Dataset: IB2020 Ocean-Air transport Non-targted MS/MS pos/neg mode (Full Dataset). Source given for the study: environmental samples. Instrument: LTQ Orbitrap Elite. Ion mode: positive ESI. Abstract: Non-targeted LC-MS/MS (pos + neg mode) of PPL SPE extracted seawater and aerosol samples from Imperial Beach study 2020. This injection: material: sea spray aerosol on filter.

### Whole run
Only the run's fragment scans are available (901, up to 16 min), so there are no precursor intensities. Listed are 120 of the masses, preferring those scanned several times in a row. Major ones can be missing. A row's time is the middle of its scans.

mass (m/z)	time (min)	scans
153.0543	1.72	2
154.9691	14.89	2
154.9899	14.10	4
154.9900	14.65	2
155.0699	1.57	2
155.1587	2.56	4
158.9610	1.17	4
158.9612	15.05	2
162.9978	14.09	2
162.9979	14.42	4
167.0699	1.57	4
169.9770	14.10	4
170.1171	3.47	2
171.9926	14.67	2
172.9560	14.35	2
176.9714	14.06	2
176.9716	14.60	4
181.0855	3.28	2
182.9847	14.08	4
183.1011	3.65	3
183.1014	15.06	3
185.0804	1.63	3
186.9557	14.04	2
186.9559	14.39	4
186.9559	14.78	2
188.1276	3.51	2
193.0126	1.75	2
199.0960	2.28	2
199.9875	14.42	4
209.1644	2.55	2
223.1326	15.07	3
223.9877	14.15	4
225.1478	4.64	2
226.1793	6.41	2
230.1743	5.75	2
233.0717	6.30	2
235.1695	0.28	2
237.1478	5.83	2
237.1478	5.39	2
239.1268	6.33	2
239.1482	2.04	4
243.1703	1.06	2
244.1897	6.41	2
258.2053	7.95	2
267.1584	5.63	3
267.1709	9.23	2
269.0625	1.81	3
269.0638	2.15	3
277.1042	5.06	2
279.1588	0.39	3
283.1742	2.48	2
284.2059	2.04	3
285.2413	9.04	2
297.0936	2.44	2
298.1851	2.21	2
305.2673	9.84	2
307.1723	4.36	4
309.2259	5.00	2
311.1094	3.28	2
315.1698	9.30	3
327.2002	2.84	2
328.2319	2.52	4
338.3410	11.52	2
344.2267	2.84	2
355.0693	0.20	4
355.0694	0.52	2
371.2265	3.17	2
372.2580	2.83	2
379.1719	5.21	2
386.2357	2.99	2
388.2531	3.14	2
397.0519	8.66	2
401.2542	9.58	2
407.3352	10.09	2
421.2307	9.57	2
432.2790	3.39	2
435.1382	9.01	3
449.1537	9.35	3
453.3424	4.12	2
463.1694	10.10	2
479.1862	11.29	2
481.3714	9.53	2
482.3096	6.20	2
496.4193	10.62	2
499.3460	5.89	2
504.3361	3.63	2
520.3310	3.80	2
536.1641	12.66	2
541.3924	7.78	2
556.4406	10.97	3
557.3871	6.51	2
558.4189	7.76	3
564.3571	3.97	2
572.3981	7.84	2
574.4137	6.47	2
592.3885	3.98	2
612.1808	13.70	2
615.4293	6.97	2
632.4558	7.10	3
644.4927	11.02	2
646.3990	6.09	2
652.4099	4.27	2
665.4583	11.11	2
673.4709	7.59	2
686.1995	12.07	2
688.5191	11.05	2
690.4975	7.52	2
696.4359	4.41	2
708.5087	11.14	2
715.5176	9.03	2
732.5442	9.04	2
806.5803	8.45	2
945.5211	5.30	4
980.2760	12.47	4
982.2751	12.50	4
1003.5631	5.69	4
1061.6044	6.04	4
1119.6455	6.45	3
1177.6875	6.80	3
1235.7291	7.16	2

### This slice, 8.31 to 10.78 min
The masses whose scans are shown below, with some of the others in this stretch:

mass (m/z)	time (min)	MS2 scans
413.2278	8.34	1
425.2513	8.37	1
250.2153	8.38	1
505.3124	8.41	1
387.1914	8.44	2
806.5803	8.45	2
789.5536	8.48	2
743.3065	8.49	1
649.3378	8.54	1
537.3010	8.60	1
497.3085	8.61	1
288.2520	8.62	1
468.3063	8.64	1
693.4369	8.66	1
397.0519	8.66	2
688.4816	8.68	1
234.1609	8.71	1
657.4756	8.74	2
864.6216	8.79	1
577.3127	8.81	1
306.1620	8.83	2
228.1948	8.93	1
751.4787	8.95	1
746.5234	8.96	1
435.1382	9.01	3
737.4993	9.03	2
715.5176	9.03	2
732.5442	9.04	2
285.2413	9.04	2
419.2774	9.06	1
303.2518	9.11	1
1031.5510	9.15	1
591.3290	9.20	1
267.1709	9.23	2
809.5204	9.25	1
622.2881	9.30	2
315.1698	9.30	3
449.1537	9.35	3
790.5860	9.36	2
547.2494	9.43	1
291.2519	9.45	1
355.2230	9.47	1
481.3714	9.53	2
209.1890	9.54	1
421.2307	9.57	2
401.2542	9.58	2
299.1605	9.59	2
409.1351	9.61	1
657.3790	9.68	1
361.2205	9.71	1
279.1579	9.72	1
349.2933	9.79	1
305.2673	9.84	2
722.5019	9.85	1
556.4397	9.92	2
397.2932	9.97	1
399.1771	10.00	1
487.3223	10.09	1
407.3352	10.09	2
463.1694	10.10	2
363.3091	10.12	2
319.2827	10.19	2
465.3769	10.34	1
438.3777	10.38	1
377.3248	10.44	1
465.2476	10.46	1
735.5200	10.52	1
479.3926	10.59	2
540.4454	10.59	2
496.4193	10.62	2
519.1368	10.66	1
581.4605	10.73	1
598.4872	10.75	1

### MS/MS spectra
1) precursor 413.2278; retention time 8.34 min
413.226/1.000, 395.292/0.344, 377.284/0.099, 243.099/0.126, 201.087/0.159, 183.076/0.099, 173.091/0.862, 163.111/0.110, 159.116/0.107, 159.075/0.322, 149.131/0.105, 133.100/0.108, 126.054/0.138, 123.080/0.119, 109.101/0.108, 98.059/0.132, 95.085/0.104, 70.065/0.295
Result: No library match. Formula: undetermined. Low-mass fragments fit 173.091 C7H13N2O3+, 163.111 C11H15O+, 159.116 C12H15+, 159.075 C6H11N2O3+, 149.131 C11H17+, 126.054 C6H8NO2+, 123.080 C8H11O+, 109.101 C8H13+, 98.059 C5H8NO+, 95.085 C7H11+, 70.065 C4H8N+. Often a marker: 70.065 (proline immonium); isomers are possible.

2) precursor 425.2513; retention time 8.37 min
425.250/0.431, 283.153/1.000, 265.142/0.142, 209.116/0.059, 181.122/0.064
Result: Likely formula C23H36O7 ([M+H]+, ion C23H37O7+).
Peak formulas, by exact mass: 425.250 C23H37O7+ (precursor); 283.153 C15H23O5+; 265.142 C15H21O4+; 209.116 C12H17O3+; 181.122 C11H17O2+

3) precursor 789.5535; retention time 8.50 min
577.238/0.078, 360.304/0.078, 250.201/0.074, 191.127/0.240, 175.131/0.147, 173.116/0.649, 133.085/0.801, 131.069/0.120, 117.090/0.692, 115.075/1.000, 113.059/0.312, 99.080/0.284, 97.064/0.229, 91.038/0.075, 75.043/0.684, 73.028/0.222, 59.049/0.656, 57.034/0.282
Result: Tentative composition C39H81O15+.
Peak formulas, by exact mass: 191.127 C9H19O4+; 175.131 C9H19O3+; 173.116 C9H17O3+; 133.085 C6H13O3+; 131.069 C6H11O3+; 117.090 C6H13O2+; 115.075 C6H11O2+; 113.059 C6H9O2+; 99.080 C6H11O+; 97.064 C6H9O+; 91.038 C3H7O3+; 75.043 C3H7O2+; 73.028 C3H5O2+; 59.049 C3H7O+; 57.034 C3H5O+

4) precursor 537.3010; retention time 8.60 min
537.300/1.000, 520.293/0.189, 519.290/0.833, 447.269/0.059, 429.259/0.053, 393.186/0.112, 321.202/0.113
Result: Likely formula C27H46O9 ([M+Na]+, ion C27H46NaO9+).
Peak formulas, by exact mass: 537.300 C27H46NaO9+ (precursor); 519.290 C27H44NaO8+ (H2O lost); 447.269 C24H40NaO6+ (C3H6O3 lost); 429.259 C24H38NaO5+; 393.186 C19H30NaO7+; 321.202 C17H30NaO4+

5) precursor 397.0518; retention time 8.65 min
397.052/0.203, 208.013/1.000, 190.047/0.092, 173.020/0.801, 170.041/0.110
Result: C16H11ClF6N2O, seen as [M+H]+; assigned to Fluopyram, O=C(NCCc1ncc(C(F)(F)F)cc1Cl)c1ccccc1C(F)(F)F.
Chance of each structure for C16H11ClF6N2O [M+H]+: Fluopyram, O=C(NCCc1ncc(C(F)(F)F)cc1Cl)c1ccccc1C(F)(F)F, p=94%; something else, p=6%
Peak formulas, by exact mass: 397.052 C16H12ClF6N2O+ (precursor); 208.013 C8H6ClF3N+ (piece *CCc1ncc(C(F)(F)F)cc1Cl); 190.047 C8H7F3NO+ (piece *NC(=O)c1ccccc1C(F)(F)F); 173.020 C8H4F3O+ (piece *C(=O)c1ccccc1C(F)(F)F); 170.041 C8H6F2NO+

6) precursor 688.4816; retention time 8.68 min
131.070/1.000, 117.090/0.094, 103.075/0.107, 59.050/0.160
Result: Likely formula C33H66O13 ([M+NH4]+, ion C33H70NO13+).
Chance of each structure for C33H66O13 [M+NH4]+: CC(O)COC(C)COC(C)COC(C)COC(C)COC(C)COC(C)COC(C)COC(C)COC(C)COC(C)C(=O)O (in silico), p=12%; CC(O)COC(C)COC(C)COC(C)COC(C)COC(C)COC(C)COC(C)COC(C)COC(C)COCCC(=O)O, p=6%; something else, p=82%
Peak formulas, by exact mass: 131.070 C6H11O3+; 117.090 C6H13O2+; 103.075 C5H11O2+; 59.050 C3H7O+

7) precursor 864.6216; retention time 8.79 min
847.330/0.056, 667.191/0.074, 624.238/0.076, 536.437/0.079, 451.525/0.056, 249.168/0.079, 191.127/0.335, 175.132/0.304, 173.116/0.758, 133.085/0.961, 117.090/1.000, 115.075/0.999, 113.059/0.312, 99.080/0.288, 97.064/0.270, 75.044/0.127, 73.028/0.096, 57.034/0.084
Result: Likely formula C42H86O16 ([M+NH4]+, ion C42H90NO16+).
Peak formulas, by exact mass: 249.168 C12H25O5+; 191.127 C9H19O4+; 175.132 C9H19O3+; 173.116 C9H17O3+; 133.085 C6H13O3+; 117.090 C6H13O2+; 115.075 C6H11O2+; 113.059 C6H9O2+; 99.080 C6H11O+; 97.064 C6H9O+; 75.044 C3H7O2+; 73.028 C3H5O2+; 57.034 C3H5O+

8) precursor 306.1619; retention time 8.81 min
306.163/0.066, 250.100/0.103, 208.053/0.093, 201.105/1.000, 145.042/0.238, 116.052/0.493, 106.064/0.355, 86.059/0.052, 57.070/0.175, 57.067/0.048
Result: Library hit: buprofezin; C16H23N3OS; [M+H]+; CC(C)N1C(=O)N(c2ccccc2)CSC1=NC(C)(C)C.
Peak formulas, by exact mass: 306.163 C16H24N3OS+ (precursor); 250.100 C12H16N3OS+ (piece *N=C1SCN(c2ccccc2)C(=O)N1C(C)C); 208.053 C9H10N3OS+ (C7H14 lost); 201.105 C9H17N2OS+; 145.042 C5H9N2OS+; 116.052 C5H10NS+; 106.064 C7H8N+; 86.059 C4H8NO+

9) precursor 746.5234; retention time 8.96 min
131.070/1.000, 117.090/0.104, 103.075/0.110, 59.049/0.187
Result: Likely formula C36H72O14 ([M+NH4]+, ion C36H76NO14+).
Chance of each structure for C36H72O14 [M+NH4]+: CC(O)COC(C)COC(C)COC(C)COC(C)COC(C)COC(C)COC(C)COC(C)COC(C)COC(C)COCCC(=O)O, p=15%; something else, p=85%
Peak formulas, by exact mass: 131.070 C6H11O3+; 117.090 C6H13O2+; 103.075 C5H11O2+; 59.049 C3H7O+

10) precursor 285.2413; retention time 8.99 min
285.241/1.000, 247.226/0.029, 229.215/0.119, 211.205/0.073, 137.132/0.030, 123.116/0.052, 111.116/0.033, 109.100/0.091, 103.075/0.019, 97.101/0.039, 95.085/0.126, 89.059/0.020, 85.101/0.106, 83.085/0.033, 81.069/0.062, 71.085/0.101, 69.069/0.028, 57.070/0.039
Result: Ion formula C17H33O3+; adduct and structure open.
Peak formulas, by exact mass: 285.241 C17H33O3+ (precursor); 247.226 C14H31O3+ (C3H2 lost); 229.215 C14H29O2+ (C3H4O lost); 211.205 C14H27O+ (C3H6O2 lost); 137.132 C10H17+; 123.116 C9H15+; 111.116 C8H15+; 109.100 C8H13+; 103.075 C5H11O2+; 97.101 C7H13+; 95.085 C7H11+; 85.101 C6H13+; 83.085 C6H11+; 81.069 C6H9+; 71.085 C5H11+; 69.069 C5H9+; 57.070 C4H9+

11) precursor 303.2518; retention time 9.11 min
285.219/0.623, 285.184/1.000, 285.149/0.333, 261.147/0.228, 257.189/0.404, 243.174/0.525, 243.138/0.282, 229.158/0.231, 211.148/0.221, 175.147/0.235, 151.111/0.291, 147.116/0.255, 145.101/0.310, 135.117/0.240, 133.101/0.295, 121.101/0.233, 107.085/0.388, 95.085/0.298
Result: Ion formula C17H35O4+; adduct and structure open. Another ion of the same compound would help confirm this.

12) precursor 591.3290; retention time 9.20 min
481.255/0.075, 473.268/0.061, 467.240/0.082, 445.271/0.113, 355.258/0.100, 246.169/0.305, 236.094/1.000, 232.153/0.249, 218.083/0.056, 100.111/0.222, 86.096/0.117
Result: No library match. Formula: undetermined. Mass differences fit C6H10O4 to 445.271. Low-mass fragments fit 100.111 C6H14N+, 86.096 C5H12N+.

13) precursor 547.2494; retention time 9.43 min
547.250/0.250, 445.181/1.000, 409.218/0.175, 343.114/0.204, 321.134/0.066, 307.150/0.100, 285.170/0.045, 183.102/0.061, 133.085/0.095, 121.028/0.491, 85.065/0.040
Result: Tentative composition C27H40NaO10+.
Peak formulas, by exact mass: 547.250 C27H40NaO10+ (precursor); 445.181 C22H30NaO8+; 409.218 C20H34NaO7+; 343.114 C17H20NaO6+; 307.150 C15H24NaO5+; 133.085 C6H13O3+; 121.028 C7H5O2+; 85.065 C5H9O+

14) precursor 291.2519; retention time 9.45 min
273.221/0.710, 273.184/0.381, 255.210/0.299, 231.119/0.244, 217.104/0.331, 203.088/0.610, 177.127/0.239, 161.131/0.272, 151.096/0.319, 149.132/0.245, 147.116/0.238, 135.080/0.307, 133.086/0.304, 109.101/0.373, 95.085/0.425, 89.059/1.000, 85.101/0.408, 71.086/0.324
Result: Tentative composition C16H35O4+.

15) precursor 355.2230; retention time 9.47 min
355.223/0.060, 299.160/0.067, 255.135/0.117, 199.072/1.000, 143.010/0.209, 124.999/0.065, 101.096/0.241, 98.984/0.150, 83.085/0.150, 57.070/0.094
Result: Likely formula C16H35O6P ([M+H]+, ion C16H36O6P+). Likely class: Organic phosphoric acids and derivatives.
Chance of each structure for C16H35O6P [M+H]+: CCCCOCCOP(=O)(OCCCC)OCCOCCCC (in silico), p=22%; something else, p=78%
Peak formulas, by exact mass: 355.223 C16H36O6P+ (precursor); 299.160 C12H28O6P+ (C4H8 lost); 255.135 C10H24O5P+; 199.072 C6H16O5P+; 143.010 C2H8O5P+; 124.999 C2H6O4P+; 101.096 C6H13O+; 98.984 H4O4P+; 83.085 C6H11+; 57.070 C4H9+

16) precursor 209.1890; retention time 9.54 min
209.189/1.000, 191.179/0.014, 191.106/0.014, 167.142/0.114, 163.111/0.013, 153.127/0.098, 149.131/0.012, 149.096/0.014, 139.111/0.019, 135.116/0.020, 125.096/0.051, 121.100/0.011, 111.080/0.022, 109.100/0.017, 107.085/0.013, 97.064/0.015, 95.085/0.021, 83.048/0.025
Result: Ion formula C14H25O+; adduct and structure open. Likely class: Organooxygen compounds.
Peak formulas, by exact mass: 209.189 C14H25O+ (precursor); 191.179 C14H23+ (H2O lost); 167.142 C11H19O+ (C3H6 lost); 153.127 C10H17O+ (C4H8 lost); 149.131 C11H17+ (C3H8O lost); 139.111 C9H15O+ (C5H10 lost); 135.116 C10H15+ (C4H10O lost); 125.096 C8H13O+ (C6H12 lost); 121.100 C9H13+ (C5H12O lost); 111.080 C7H11O+ (C7H14 lost); 109.100 C8H13+; 107.085 C8H11+; 97.064 C6H9O+; 95.085 C7H11+; 83.048 C5H7O+

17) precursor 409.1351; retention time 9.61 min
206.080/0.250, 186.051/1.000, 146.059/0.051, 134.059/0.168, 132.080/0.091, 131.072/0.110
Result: [M+H]+, C20H19F3N2O4, c1c(C(C)=NOCc2ccccc2C(=NOC)C(=O)OC)cccc1C(F)(F)F, Trifloxystrobin [level 2].
Peak formulas, by exact mass: 206.080 C11H12NO3+ (piece *Cc1ccccc1C(=NOC)C(=O)OC); 186.051 C9H7F3N+ (piece *N=C(C)c1cccc(C(F)(F)F)c1); 146.059 C9H8NO+; 134.059 C8H8NO+; 132.080 C9H10N+; 131.072 C9H9N+•

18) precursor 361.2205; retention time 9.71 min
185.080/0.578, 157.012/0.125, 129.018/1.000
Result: C18H32O7, seen as [M+H]+. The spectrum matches Tributyl citrate, C(CC)COC(=O)CC(O)(CC(=O)OCCCC)C(=O)OCCCC (MSI level 2).
Peak formulas, by exact mass: 185.080 C9H13O4+; 157.012 C6H5O5+; 129.018 C5H5O4+

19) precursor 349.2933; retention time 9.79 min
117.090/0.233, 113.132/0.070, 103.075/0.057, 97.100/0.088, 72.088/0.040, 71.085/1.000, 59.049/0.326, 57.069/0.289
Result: Likely formula C19H40O5 ([M+H]+, ion C19H41O5+).
Peak formulas, by exact mass: 117.090 C6H13O2+; 113.132 C8H17+; 103.075 C5H11O2+; 97.100 C7H13+; 71.085 C5H11+; 59.049 C3H7O+; 57.069 C4H9+

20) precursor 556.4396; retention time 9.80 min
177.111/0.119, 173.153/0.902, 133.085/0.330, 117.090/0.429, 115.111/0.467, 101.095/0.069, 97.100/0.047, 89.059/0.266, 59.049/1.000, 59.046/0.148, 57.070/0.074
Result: Likely formula C28H58O9 ([M+NH4]+, ion C28H62NO9+).
Peak formulas, by exact mass: 177.111 C8H17O4+; 173.153 C10H21O2+; 133.085 C6H13O3+; 117.090 C6H13O2+; 115.111 C7H15O+; 101.095 C6H13O+; 97.100 C7H13+; 89.059 C4H9O2+; 59.049 C3H7O+; 57.070 C4H9+

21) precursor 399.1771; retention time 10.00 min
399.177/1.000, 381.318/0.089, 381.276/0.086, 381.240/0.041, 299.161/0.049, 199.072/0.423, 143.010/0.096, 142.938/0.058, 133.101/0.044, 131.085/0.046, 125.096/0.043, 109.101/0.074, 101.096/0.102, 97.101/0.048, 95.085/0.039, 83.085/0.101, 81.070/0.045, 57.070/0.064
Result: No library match. Formula: undetermined. Low-mass fragments fit 133.101 C10H13+, 131.085 C10H11+, 125.096 C8H13O+, 109.101 C8H13+, 101.096 C6H13O+, 97.101 C7H13+, 95.085 C7H11+, 83.085 C6H11+, 81.070 C6H9+.

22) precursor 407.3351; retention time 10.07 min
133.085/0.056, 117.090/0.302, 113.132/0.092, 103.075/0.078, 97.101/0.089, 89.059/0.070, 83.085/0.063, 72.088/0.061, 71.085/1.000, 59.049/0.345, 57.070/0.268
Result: Likely formula C22H46O6 ([M+H]+, ion C22H47O6+).
Peak formulas, by exact mass: 117.090 C6H13O2+; 113.132 C8H17+; 103.075 C5H11O2+; 97.101 C7H13+; 83.085 C6H11+; 71.085 C5H11+; 59.049 C3H7O+; 57.070 C4H9+

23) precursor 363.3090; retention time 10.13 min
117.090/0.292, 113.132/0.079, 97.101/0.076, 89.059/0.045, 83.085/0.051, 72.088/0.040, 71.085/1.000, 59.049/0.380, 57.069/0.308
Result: Likely formula C20H42O5 ([M+H]+, ion C20H43O5+). Likely class: Organooxygen compounds.
Chance of each structure for C20H42O5 [M+H]+: CCCCC(CC)COCC(C)OCC(C)OCC(C)OCC(C)O, p=17%; CCCCCCCCOCC(C)OCC(C)OCC(C)OCC(C)O, p=14%; 3,6,9,12-Tetraoxatetracosan-1-ol, CCCCCCCCCCCCOCCOCCOCCOCCO, p=7%; 2-[2-[2-(2-octoxypropoxy)propoxy]propoxy]propan-1-ol, CCCCCCCCOC(C)COC(C)COC(C)COC(C)CO, p=4%; CCCCC(CC)COC(C)COC(C)COC(C)COC(C)CO, p=3%; something else, p=55%
Peak formulas, by exact mass: 117.090 C6H13O2+; 113.132 C8H17+; 97.101 C7H13+; 83.085 C6H11+; 71.085 C5H11+; 59.049 C3H7O+; 57.069 C4H9+

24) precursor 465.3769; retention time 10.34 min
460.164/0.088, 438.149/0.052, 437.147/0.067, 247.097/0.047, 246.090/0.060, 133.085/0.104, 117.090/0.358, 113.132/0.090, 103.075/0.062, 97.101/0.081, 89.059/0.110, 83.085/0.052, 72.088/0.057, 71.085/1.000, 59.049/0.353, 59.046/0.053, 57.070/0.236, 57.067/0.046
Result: Ion formula C25H53O7+; adduct and structure open. Another ion of the same compound would help confirm this.
Peak formulas, by exact mass: 117.090 C6H13O2+; 113.132 C8H17+; 103.075 C5H11O2+; 97.101 C7H13+; 83.085 C6H11+; 71.085 C5H11+; 59.049 C3H7O+; 57.070 C4H9+

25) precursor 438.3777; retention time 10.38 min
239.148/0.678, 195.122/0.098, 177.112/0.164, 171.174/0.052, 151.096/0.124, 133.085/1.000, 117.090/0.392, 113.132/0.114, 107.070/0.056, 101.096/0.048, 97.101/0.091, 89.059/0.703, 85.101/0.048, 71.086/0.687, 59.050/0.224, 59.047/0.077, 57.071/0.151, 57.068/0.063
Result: Likely formula C23H48O6 ([M+NH4]+, ion C23H52NO6+). Likely class: Organooxygen compounds.
Peak formulas, by exact mass: 239.148 C10H23O6+; 195.122 C8H19O5+; 171.174 C11H23O+; 151.096 C6H15O4+; 117.090 C6H13O2+; 113.132 C8H17+; 107.070 C4H11O3+; 101.096 C6H13O+; 97.101 C7H13+; 85.101 C6H13+; 71.086 C5H11+; 59.050 C3H7O+

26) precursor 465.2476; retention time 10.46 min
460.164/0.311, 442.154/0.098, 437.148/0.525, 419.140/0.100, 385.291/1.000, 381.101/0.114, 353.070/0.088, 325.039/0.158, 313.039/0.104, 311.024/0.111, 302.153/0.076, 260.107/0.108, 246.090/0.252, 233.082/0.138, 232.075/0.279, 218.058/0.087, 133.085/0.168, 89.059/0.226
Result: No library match. Formula: undetermined. Mass differences fit SO3 to 385.291. Low-mass fragments fit 133.085 C6H13O3+, 89.059 C4H9O2+. Often a marker: 133.085 (polyethylene glycol unit), 89.059 (polyethylene glycol unit); isomers are possible.

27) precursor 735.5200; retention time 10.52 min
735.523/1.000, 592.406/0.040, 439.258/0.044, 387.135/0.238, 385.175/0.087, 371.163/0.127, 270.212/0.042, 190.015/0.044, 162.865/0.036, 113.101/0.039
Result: Tentative composition C37H76NaO12+. Another ion of the same compound would help confirm this.

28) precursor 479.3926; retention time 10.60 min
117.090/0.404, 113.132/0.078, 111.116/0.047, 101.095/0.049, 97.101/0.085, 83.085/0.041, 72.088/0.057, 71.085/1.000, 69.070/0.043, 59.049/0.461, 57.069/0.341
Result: Ion formula C26H55O7+; adduct and structure open. Likely class: Organooxygen compounds.
Peak formulas, by exact mass: 117.090 C6H13O2+; 113.132 C8H17+; 111.116 C8H15+; 101.095 C6H13O+; 97.101 C7H13+; 83.085 C6H11+; 71.085 C5H11+; 69.070 C5H9+; 59.049 C3H7O+; 57.069 C4H9+

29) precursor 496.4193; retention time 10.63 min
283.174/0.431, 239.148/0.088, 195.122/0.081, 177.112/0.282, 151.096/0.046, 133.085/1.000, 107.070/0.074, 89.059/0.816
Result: Likely formula C26H54O7 ([M+NH4]+, ion C26H58NO7+).
Peak formulas, by exact mass: 283.174 C12H27O7+; 239.148 C10H23O6+; 195.122 C8H19O5+; 151.096 C6H15O4+; 107.070 C4H11O3+

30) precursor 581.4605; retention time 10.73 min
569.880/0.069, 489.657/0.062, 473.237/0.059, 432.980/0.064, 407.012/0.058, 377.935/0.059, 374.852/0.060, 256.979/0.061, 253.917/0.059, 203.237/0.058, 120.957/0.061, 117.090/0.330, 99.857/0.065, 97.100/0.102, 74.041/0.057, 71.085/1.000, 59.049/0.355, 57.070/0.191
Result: Ion formula C31H65O9+; adduct and structure open. Another ion of the same compound would help confirm this.
Peak formulas, by exact mass: 117.090 C6H13O2+; 97.100 C7H13+; 71.085 C5H11+; 59.049 C3H7O+; 57.070 C4H9+

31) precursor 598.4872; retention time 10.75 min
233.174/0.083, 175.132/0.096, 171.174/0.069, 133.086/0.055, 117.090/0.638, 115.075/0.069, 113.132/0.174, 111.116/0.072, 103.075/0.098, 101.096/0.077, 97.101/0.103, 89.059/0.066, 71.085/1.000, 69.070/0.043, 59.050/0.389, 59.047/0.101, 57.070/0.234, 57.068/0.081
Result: Likely formula C31H64O9 ([M+NH4]+, ion C31H68NO9+).
Peak formulas, by exact mass: 233.174 C12H25O4+; 175.132 C9H19O3+; 171.174 C11H23O+; 117.090 C6H13O2+; 115.075 C6H11O2+; 113.132 C8H17+; 111.116 C8H15+; 103.075 C5H11O2+; 101.096 C6H13O+; 97.101 C7H13+; 71.085 C5H11+; 69.070 C5H9+; 59.050 C3H7O+; 57.070 C4H9+

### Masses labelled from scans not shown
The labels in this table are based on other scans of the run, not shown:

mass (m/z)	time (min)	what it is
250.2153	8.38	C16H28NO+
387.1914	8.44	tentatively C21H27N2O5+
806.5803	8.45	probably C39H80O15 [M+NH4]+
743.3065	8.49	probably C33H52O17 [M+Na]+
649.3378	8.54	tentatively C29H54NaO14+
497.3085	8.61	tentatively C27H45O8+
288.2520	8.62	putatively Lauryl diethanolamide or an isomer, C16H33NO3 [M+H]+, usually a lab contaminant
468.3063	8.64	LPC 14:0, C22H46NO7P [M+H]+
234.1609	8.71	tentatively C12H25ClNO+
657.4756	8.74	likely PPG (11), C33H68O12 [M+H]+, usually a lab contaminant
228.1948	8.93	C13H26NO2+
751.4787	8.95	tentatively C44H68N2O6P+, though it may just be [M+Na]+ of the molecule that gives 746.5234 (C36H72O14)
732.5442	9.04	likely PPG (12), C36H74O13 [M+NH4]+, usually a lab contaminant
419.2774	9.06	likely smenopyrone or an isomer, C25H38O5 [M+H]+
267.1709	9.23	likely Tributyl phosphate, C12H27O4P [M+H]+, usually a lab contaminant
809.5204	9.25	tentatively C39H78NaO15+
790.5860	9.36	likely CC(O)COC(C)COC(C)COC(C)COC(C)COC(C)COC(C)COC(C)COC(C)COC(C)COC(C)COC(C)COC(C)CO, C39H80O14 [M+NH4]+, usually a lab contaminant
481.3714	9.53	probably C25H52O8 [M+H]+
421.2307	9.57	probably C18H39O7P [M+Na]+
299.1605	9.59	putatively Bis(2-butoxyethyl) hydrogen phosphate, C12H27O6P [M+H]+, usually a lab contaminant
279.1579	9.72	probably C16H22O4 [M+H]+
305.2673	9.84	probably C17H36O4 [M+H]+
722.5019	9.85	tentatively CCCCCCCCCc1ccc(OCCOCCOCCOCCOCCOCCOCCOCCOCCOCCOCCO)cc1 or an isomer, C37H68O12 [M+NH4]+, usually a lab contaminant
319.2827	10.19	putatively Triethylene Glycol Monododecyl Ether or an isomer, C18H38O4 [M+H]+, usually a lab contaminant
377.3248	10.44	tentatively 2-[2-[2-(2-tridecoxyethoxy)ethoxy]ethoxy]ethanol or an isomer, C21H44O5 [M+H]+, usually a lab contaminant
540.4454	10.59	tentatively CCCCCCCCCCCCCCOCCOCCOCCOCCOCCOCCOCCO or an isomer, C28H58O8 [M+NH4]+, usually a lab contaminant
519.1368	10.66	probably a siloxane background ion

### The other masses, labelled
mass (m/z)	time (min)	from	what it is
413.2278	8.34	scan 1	not assigned
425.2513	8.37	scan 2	probably C23H36O7 [M+H]+
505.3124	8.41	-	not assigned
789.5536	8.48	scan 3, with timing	probably [M+H]+ of the molecule that gives 806.5803 (C39H80O15)
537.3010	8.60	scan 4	probably C27H46O9 [M+Na]+
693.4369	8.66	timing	probably [M+Na]+ of the molecule that gives 688.4816 (C33H66O13)
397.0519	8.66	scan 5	Fluopyram, C16H11ClF6N2O [M+H]+
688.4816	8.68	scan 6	probably C33H66O13 [M+NH4]+
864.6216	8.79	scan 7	probably C42H86O16 [M+NH4]+
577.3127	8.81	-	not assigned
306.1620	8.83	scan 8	putatively buprofezin, C16H23N3OS [M+H]+
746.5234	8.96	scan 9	probably C36H72O14 [M+NH4]+
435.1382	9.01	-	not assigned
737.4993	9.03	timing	probably [M+Na]+ of the molecule that gives 732.5442 (likely PPG (12)), usually a lab contaminant
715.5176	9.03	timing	probably [M+H]+ of the molecule that gives 732.5442 (likely PPG (12)), usually a lab contaminant
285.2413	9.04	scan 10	C17H33O3+
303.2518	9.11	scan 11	probably C17H35O4+
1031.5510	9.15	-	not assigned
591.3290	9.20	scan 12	not assigned
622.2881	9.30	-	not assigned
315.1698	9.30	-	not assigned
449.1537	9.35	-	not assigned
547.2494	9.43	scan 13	tentatively C27H40NaO10+
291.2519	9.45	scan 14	tentatively C16H35O4+
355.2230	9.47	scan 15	probably C16H35O6P [M+H]+
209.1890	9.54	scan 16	C14H25O+
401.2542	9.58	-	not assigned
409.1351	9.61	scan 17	putatively Trifloxystrobin, C20H19F3N2O4 [M+H]+
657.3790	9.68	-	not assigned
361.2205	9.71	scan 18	putatively Tributyl citrate, C18H32O7 [M+H]+, usually a lab contaminant
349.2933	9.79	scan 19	probably C19H40O5 [M+H]+
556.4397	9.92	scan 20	probably C28H58O9 [M+NH4]+
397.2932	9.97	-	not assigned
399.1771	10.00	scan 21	not assigned
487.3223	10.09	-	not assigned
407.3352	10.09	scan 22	probably C22H46O6 [M+H]+
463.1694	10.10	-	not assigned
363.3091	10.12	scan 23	probably C20H42O5 [M+H]+
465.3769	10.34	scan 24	probably C25H53O7+
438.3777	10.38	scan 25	probably C23H48O6 [M+NH4]+
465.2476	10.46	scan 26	not assigned
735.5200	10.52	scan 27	tentatively C37H76NaO12+
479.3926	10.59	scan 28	C26H55O7+
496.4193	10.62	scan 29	probably C26H54O7 [M+NH4]+
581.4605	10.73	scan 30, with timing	probably [M+H]+ of the molecule that gives 598.4872 (C31H64O9)
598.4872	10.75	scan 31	probably C31H64O9 [M+NH4]+

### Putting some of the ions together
- At 8.45 min, 2 masses probably come from one molecule, C39H80O15: 806.5803 [M+NH4]+ and 789.5536 [M+H]+.
- At 8.68 min, 2 masses probably come from one molecule, C33H66O13: 688.4816 [M+NH4]+ and 693.4369 [M+Na]+.
- At 9.04 min, 3 masses probably come from one molecule, likely PPG (12) (C36H74O13), usually a lab contaminant: 732.5442 [M+NH4]+, 715.5176 [M+H]+ and 737.4993 [M+Na]+.
- At 10.75 min, 2 masses probably come from one molecule, C31H64O9: 598.4872 [M+NH4]+ and 581.4605 [M+H]+.